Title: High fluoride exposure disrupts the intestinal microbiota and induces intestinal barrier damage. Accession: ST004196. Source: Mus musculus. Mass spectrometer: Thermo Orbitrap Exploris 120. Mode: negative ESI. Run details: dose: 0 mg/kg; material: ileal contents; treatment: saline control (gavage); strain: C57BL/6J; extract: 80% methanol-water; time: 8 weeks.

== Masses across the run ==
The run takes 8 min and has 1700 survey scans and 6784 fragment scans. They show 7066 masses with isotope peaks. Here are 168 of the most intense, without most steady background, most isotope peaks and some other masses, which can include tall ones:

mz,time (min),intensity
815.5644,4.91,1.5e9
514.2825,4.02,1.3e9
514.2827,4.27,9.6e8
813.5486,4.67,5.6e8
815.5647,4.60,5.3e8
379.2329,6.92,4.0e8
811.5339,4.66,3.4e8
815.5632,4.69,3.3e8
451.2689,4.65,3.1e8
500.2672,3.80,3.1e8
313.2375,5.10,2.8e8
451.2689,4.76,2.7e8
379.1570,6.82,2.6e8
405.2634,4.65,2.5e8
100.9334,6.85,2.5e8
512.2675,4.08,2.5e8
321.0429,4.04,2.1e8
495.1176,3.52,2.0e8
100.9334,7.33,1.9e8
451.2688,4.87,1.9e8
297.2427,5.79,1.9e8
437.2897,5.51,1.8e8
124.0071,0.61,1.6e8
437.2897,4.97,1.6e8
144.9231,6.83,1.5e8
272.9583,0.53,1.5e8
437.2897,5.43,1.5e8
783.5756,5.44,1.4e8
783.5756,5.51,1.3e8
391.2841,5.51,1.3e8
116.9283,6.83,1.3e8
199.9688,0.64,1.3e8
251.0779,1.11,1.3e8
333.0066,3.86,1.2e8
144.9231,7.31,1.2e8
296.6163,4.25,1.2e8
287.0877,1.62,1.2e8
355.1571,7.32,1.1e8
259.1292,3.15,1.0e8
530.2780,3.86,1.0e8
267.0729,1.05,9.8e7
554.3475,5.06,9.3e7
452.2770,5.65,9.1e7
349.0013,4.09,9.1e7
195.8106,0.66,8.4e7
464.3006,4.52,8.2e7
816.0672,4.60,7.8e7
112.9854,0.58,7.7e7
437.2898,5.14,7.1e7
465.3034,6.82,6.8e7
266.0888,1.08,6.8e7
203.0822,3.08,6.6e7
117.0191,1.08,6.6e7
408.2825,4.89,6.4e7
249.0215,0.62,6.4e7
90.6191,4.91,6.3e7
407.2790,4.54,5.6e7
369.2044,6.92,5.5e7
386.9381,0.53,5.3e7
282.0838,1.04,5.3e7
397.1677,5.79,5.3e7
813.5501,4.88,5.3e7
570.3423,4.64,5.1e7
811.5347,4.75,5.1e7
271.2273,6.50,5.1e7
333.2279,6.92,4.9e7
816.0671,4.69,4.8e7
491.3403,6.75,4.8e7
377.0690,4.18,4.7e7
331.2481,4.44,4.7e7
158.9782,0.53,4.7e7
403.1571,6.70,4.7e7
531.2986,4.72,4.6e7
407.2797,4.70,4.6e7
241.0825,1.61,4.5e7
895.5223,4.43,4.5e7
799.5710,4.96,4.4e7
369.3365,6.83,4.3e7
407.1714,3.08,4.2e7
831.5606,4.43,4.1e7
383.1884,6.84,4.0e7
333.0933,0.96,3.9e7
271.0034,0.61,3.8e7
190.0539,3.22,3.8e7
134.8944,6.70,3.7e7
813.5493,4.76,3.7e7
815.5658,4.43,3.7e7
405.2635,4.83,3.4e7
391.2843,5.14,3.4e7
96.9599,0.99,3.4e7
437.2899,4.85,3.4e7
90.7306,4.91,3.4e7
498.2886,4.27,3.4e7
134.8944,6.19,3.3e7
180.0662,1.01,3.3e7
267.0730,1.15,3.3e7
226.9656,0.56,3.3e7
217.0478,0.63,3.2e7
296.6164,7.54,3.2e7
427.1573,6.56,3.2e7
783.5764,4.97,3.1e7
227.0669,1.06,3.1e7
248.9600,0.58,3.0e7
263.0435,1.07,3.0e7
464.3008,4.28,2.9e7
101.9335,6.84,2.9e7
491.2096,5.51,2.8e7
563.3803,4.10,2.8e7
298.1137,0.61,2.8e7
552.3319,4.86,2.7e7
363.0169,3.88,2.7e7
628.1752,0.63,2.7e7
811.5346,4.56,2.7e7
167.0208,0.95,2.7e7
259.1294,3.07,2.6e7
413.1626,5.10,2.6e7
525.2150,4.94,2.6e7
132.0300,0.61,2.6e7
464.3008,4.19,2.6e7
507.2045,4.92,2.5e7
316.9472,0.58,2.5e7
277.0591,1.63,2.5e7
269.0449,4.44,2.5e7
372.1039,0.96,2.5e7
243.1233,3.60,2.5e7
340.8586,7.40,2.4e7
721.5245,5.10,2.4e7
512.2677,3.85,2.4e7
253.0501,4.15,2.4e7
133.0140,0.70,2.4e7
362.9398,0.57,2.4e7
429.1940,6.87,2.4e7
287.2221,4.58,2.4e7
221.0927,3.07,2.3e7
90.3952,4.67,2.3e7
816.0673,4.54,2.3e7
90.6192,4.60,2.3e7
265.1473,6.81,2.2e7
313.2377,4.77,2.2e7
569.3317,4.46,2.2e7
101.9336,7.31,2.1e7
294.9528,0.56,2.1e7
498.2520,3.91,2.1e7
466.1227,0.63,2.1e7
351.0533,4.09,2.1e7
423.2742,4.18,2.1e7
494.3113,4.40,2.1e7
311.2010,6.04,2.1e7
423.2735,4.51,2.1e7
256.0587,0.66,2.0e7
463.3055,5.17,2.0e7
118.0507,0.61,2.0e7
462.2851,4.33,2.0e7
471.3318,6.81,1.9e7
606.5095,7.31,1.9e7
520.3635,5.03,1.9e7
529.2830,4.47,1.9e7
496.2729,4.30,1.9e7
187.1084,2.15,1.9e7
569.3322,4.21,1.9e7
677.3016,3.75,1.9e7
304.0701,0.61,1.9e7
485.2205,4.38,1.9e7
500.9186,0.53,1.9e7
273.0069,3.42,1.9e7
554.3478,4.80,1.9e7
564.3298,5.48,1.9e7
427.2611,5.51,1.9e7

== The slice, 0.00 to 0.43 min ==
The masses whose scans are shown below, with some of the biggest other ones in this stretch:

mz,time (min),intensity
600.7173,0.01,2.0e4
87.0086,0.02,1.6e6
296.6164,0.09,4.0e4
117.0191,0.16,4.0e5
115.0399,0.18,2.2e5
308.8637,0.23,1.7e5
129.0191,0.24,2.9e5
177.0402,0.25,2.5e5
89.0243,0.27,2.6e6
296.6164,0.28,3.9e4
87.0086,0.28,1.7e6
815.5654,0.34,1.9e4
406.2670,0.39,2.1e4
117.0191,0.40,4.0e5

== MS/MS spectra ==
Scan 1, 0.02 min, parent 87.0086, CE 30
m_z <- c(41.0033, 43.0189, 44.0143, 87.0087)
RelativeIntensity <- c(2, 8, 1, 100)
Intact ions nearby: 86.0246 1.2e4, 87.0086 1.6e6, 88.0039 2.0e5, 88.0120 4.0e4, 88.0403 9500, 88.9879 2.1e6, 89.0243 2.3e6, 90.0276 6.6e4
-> Composition C3H3O3-; not identified further.
Peak formulas, by exact mass:
- 41.0033 C2HO- loss of CH2O2
- 43.0189 C2H3O- loss of CO2
- 87.0087 C3H3O3- precursor

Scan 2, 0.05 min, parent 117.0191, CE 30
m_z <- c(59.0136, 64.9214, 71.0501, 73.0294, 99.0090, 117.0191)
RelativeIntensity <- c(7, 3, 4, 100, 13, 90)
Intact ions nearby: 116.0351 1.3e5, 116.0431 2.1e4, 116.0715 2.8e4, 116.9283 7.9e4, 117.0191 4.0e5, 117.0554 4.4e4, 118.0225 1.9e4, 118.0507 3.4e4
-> Composition C4H5O4-; not identified further.
Peak formulas, by exact mass:
- 59.0136 C2H3O2- loss of C2H2O2
- 73.0294 C3H5O2- loss of CO2
- 99.0090 C4H3O3- loss of H2O
- 117.0191 C4H5O4- precursor

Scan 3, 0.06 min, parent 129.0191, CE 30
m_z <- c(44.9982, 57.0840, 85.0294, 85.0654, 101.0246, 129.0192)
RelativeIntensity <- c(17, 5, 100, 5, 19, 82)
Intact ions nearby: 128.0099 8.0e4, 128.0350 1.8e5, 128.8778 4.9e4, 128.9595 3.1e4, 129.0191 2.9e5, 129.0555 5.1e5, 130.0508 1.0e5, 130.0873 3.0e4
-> Ion C5H5O4-, likely [M-H]- of C5H6O4; structure open.
Peak formulas, by exact mass:
- 44.9982 CHO2- loss of C4H4O2
- 85.0294 C4H5O2- loss of CO2
- 101.0246 C4H5O3- loss of CO
- 129.0192 C5H5O4- precursor
Possible structures for C5H6O4 [M-H]- (probability):
- Citraconic acid, CC(=CC(=O)O)C(=O)O, p=0.20
- 2-methyl-3,4-dioxobutanoic acid, CC(C(=O)O)C(=O)C=O, p=0.07
- O=C1CCC(C(=O)O)O1, p=0.04
- 2,5-dioxopentanoic acid, O=CCCC(=O)C(=O)O, p=0.04
- something else, p=0.65

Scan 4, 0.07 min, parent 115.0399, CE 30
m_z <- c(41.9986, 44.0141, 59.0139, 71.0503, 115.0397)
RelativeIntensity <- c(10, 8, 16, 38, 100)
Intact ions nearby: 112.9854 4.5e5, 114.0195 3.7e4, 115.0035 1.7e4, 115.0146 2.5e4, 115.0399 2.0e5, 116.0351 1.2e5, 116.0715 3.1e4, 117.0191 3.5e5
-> Ion C5H7O3-, likely [M-H]- of C5H8O3; structure open.
Peak formulas, by exact mass:
- 59.0139 C2H3O2- loss of C3H4O
- 71.0503 C4H7O- loss of CO2
- 115.0397 C5H7O3- precursor

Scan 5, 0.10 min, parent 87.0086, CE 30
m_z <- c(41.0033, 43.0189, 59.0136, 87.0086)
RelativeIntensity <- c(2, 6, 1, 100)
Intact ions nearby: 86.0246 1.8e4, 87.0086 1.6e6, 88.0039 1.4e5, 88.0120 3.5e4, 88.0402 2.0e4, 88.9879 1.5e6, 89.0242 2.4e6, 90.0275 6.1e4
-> Composition C3H3O3-; not identified further.
Peak formulas, by exact mass:
- 41.0033 C2HO- loss of CH2O2
- 43.0189 C2H3O- loss of CO2
- 59.0136 C2H3O2- loss of CO
- 87.0086 C3H3O3- precursor

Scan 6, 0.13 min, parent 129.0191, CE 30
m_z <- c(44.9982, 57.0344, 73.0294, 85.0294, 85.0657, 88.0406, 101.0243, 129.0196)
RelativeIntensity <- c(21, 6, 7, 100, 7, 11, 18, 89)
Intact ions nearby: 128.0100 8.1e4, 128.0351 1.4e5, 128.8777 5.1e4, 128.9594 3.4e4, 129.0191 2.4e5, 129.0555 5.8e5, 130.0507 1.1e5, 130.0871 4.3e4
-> Ion C5H5O4-, likely [M-H]- of C5H6O4; structure open.
Peak formulas, by exact mass:
- 44.9982 CHO2- loss of C4H4O2
- 57.0344 C3H5O- loss of C2O3
- 73.0294 C3H5O2- loss of C2O2
- 85.0294 C4H5O2- loss of CO2
- 101.0243 C4H5O3- loss of CO
- 129.0196 C5H5O4- precursor
Possible structures for C5H6O4 [M-H]- (probability):
- Citraconic acid, CC(=CC(=O)O)C(=O)O, p=0.20
- 2-methyl-3,4-dioxobutanoic acid, CC(C(=O)O)C(=O)C=O, p=0.07
- O=C1CCC(C(=O)O)O1, p=0.04
- 2,5-dioxopentanoic acid, O=CCCC(=O)C(=O)O, p=0.04
- something else, p=0.65

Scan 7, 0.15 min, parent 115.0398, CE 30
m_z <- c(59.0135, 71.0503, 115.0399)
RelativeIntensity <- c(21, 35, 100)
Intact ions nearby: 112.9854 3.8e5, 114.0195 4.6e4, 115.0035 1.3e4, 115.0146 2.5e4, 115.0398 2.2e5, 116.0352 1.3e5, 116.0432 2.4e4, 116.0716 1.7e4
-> Ion C5H7O3-, likely [M-H]- of C5H8O3; structure open.
Peak formulas, by exact mass:
- 59.0135 C2H3O2- loss of C3H4O
- 71.0503 C4H7O- loss of CO2
- 115.0399 C5H7O3- precursor
Possible structures for C5H8O3 [M-H]- (probability):
- 3-hydroxypent-2-enoic acid, CCC(O)=CC(=O)O, p=0.07
- 5-oxopentanoate, O=CCCCC(=O)O, p=0.07
- something else, p=0.86

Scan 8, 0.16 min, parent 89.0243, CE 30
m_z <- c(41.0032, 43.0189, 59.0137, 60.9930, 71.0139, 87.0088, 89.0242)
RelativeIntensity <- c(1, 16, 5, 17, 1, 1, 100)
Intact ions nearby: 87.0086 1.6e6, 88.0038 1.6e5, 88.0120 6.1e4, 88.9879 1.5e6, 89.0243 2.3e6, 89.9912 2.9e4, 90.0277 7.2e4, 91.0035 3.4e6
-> Composition C3H5O3-; not identified further. Possibly formed in the source.
Peak formulas, by exact mass:
- 41.0032 C2HO- loss of CH4O2
- 43.0189 C2H3O- loss of CH2O2
- 59.0137 C2H3O2- loss of CH2O
- 60.9930 CHO3- loss of C2H4
- 71.0139 C3H3O2- loss of H2O
- 89.0242 C3H5O3- precursor

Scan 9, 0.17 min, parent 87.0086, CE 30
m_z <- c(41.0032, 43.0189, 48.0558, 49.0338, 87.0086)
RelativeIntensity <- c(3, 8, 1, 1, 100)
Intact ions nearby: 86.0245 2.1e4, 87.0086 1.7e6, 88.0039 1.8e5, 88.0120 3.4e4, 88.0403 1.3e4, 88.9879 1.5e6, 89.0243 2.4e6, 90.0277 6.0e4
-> Composition C3H3O3-; not identified further.
Peak formulas, by exact mass:
- 41.0032 C2HO- loss of CH2O2
- 43.0189 C2H3O- loss of CO2
- 87.0086 C3H3O3- precursor

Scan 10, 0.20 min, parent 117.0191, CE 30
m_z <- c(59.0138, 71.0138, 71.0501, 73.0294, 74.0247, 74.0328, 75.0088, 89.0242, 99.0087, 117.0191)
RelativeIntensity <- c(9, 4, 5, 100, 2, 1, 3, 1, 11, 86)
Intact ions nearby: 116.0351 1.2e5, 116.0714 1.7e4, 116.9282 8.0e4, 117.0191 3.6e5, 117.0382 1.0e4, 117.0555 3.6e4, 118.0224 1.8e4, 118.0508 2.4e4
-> Composition C4H5O4-; not identified further.
Peak formulas, by exact mass:
- 59.0138 C2H3O2- loss of C2H2O2
- 73.0294 C3H5O2- loss of CO2
- 99.0087 C4H3O3- loss of H2O
- 117.0191 C4H5O4- precursor

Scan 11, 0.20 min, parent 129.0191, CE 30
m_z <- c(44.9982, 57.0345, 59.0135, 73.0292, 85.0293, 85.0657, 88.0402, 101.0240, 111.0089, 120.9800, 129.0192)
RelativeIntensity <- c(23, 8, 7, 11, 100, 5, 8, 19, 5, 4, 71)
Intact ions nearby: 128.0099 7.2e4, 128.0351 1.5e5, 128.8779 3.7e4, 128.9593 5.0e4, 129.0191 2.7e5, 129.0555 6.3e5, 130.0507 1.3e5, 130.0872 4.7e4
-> Composition C5H5O4-; not identified further. Possibly formed in the source.
Peak formulas, by exact mass:
- 44.9982 CHO2- loss of C4H4O2
- 57.0345 C3H5O- loss of C2O3
- 59.0135 C2H3O2- loss of C3H2O2
- 73.0292 C3H5O2- loss of C2O2
- 85.0293 C4H5O2- loss of CO2
- 101.0240 C4H5O3- loss of CO
- 111.0089 C5H3O3- loss of H2O
- 129.0192 C5H5O4- precursor

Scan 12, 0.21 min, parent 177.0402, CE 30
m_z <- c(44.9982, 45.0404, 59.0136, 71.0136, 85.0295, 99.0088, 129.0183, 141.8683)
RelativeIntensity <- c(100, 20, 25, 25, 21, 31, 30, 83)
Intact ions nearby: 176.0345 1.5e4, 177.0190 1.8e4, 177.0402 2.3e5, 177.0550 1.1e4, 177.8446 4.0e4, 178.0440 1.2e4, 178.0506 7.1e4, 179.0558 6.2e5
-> Composition C6H9O6-; not identified further.
Peak formulas, by exact mass:
- 44.9982 CHO2-
- 59.0136 C2H3O2-
- 71.0136 C3H3O2-
- 85.0295 C4H5O2- loss of C2H4O4
- 99.0088 C4H3O3- loss of C2H6O3
- 129.0183 C5H5O4- loss of CH4O2

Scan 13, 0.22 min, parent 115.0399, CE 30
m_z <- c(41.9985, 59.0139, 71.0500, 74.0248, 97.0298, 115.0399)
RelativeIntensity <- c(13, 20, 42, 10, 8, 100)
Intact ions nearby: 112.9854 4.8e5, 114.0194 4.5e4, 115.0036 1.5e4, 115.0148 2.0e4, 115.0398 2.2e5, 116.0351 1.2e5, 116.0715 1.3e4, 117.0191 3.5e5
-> Ion C5H7O3-, likely [M-H]- of C5H8O3; structure open.
Peak formulas, by exact mass:
- 59.0139 C2H3O2- loss of C3H4O
- 71.0500 C4H7O- loss of CO2
- 97.0298 C5H5O2- loss of H2O
- 115.0399 C5H7O3- precursor

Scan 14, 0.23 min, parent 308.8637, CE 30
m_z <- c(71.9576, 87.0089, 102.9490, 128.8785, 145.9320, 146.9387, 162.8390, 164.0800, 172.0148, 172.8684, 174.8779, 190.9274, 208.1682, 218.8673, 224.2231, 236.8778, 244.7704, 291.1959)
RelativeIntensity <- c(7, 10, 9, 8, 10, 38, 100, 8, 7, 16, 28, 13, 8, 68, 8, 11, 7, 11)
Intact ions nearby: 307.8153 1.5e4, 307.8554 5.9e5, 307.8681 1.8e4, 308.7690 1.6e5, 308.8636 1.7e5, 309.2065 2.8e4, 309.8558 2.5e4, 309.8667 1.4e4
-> Reads as inorganic or metal-containing ion. The spectrum may be mixed.

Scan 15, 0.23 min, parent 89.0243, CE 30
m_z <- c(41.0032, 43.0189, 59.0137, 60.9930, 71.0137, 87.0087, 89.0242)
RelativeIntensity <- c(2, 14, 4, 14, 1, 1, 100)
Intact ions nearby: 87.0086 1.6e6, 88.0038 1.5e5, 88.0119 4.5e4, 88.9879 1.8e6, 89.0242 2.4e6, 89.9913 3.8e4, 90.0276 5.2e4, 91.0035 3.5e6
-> Composition C3H5O3-; not identified further. Possibly formed in the source.
Peak formulas, by exact mass:
- 41.0032 C2HO- loss of CH4O2
- 43.0189 C2H3O- loss of CH2O2
- 59.0137 C2H3O2- loss of CH2O
- 60.9930 CHO3- loss of C2H4
- 71.0137 C3H3O2- loss of H2O
- 89.0242 C3H5O3- precursor

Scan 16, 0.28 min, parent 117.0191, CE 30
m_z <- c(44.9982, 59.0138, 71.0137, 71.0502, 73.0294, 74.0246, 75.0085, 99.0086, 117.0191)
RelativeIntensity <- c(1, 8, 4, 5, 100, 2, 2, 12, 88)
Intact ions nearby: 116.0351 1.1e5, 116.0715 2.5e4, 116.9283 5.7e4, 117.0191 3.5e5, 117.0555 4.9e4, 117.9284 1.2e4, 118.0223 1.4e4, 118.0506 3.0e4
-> Composition C4H5O4-; not identified further.
Peak formulas, by exact mass:
- 59.0138 C2H3O2- loss of C2H2O2
- 71.0137 C3H3O2- loss of CH2O2
- 73.0294 C3H5O2- loss of CO2
- 99.0086 C4H3O3- loss of H2O
- 117.0191 C4H5O4- precursor

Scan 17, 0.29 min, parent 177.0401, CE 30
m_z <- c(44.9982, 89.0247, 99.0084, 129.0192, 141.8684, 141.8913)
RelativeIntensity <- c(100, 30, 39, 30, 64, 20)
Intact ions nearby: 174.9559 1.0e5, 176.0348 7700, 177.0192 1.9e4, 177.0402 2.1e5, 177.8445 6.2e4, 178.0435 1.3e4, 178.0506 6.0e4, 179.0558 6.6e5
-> Composition C6H9O6-; not identified further.
Peak formulas, by exact mass:
- 44.9982 CHO2-
- 89.0247 C3H5O3- loss of C3H4O3
- 99.0084 C4H3O3- loss of C2H6O3
- 129.0192 C5H5O4- loss of CH4O2

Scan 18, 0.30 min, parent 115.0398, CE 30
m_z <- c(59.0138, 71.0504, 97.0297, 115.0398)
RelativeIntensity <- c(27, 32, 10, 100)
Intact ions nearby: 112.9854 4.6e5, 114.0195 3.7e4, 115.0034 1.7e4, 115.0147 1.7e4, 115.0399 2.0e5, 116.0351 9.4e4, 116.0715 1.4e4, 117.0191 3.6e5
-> Ion C5H7O3-, likely [M-H]- of C5H8O3; structure open.
Peak formulas, by exact mass:
- 59.0138 C2H3O2- loss of C3H4O
- 71.0504 C4H7O- loss of CO2
- 97.0297 C5H5O2- loss of H2O
- 115.0398 C5H7O3- precursor
Possible structures for C5H8O3 [M-H]- (probability):
- 5-oxopentanoate, O=CCCCC(=O)O, p=0.35
- 3-hydroxypent-3-enoic acid, CC=C(O)CC(=O)O, p=0.06
- 5-hydroxy-5-methyloxolan-2-one, CC1(O)CCC(=O)O1, p=0.05
- Levulinic acid, CC(=O)CCC(=O)O, p=0.04
- 6-hydroxyoxan-2-one, O=C1CCCC(O)O1, p=0.03
- something else, p=0.47

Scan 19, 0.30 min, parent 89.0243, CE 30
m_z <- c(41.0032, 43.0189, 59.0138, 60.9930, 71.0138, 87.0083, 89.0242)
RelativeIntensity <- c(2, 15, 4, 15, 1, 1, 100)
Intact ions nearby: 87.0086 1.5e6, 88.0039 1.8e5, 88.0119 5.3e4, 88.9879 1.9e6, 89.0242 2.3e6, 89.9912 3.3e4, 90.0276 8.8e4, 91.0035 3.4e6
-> Composition C3H5O3-; not identified further. Possibly formed in the source.
Peak formulas, by exact mass:
- 41.0032 C2HO- loss of CH4O2
- 43.0189 C2H3O- loss of CH2O2
- 59.0138 C2H3O2- loss of CH2O
- 60.9930 CHO3- loss of C2H4
- 71.0138 C3H3O2- loss of H2O
- 89.0242 C3H5O3- precursor

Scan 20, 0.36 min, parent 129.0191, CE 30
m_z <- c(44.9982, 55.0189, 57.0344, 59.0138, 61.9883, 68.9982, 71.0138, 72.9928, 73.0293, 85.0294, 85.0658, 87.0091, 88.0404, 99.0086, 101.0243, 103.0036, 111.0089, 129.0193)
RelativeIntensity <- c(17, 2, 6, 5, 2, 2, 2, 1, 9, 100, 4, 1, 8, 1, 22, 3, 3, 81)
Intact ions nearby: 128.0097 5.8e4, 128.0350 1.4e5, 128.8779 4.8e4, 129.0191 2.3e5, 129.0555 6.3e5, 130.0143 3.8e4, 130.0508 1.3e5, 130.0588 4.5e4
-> Composition C5H5O4-; not identified further. Possibly formed in the source.
Peak formulas, by exact mass:
- 44.9982 CHO2- loss of C4H4O2
- 57.0344 C3H5O- loss of C2O3
- 59.0138 C2H3O2- loss of C3H2O2
- 73.0293 C3H5O2- loss of C2O2
- 85.0294 C4H5O2- loss of CO2
- 101.0243 C4H5O3- loss of CO
- 129.0193 C5H5O4- precursor

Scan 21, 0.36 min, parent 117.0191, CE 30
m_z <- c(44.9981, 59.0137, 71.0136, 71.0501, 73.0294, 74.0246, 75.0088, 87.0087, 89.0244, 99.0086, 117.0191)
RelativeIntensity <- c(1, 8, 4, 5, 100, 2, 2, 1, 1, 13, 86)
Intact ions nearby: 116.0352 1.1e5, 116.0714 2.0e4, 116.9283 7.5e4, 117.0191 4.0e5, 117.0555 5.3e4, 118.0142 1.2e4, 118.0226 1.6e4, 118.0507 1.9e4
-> Composition C4H5O4-; not identified further.
Peak formulas, by exact mass:
- 59.0137 C2H3O2- loss of C2H2O2
- 73.0294 C3H5O2- loss of CO2
- 99.0086 C4H3O3- loss of H2O
- 117.0191 C4H5O4- precursor

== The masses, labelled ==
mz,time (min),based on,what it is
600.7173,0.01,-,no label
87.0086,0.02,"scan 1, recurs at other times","C3H3O3- (perhaps background, or a peak's tail)"
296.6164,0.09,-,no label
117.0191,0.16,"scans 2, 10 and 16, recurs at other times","C4H5O4- (perhaps background, or a peak's tail)"
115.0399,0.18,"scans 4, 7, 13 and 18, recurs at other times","probably C5H8O3 [M-H]- (perhaps background, or a peak's tail)"
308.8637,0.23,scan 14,probably an inorganic or metal-containing ion
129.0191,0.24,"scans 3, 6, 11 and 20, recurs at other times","probably C5H6O4 [M-H]- (perhaps background, or a peak's tail)"
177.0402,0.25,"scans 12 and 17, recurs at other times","C6H9O6- (perhaps background, or a peak's tail)"
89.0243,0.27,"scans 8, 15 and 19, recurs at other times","C3H5O3- (perhaps background, or a peak's tail)"
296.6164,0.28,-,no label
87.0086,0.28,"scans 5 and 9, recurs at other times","C3H3O3- (perhaps background, or a peak's tail)"
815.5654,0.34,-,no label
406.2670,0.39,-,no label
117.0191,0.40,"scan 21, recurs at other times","C4H5O4- (perhaps background, or a peak's tail)"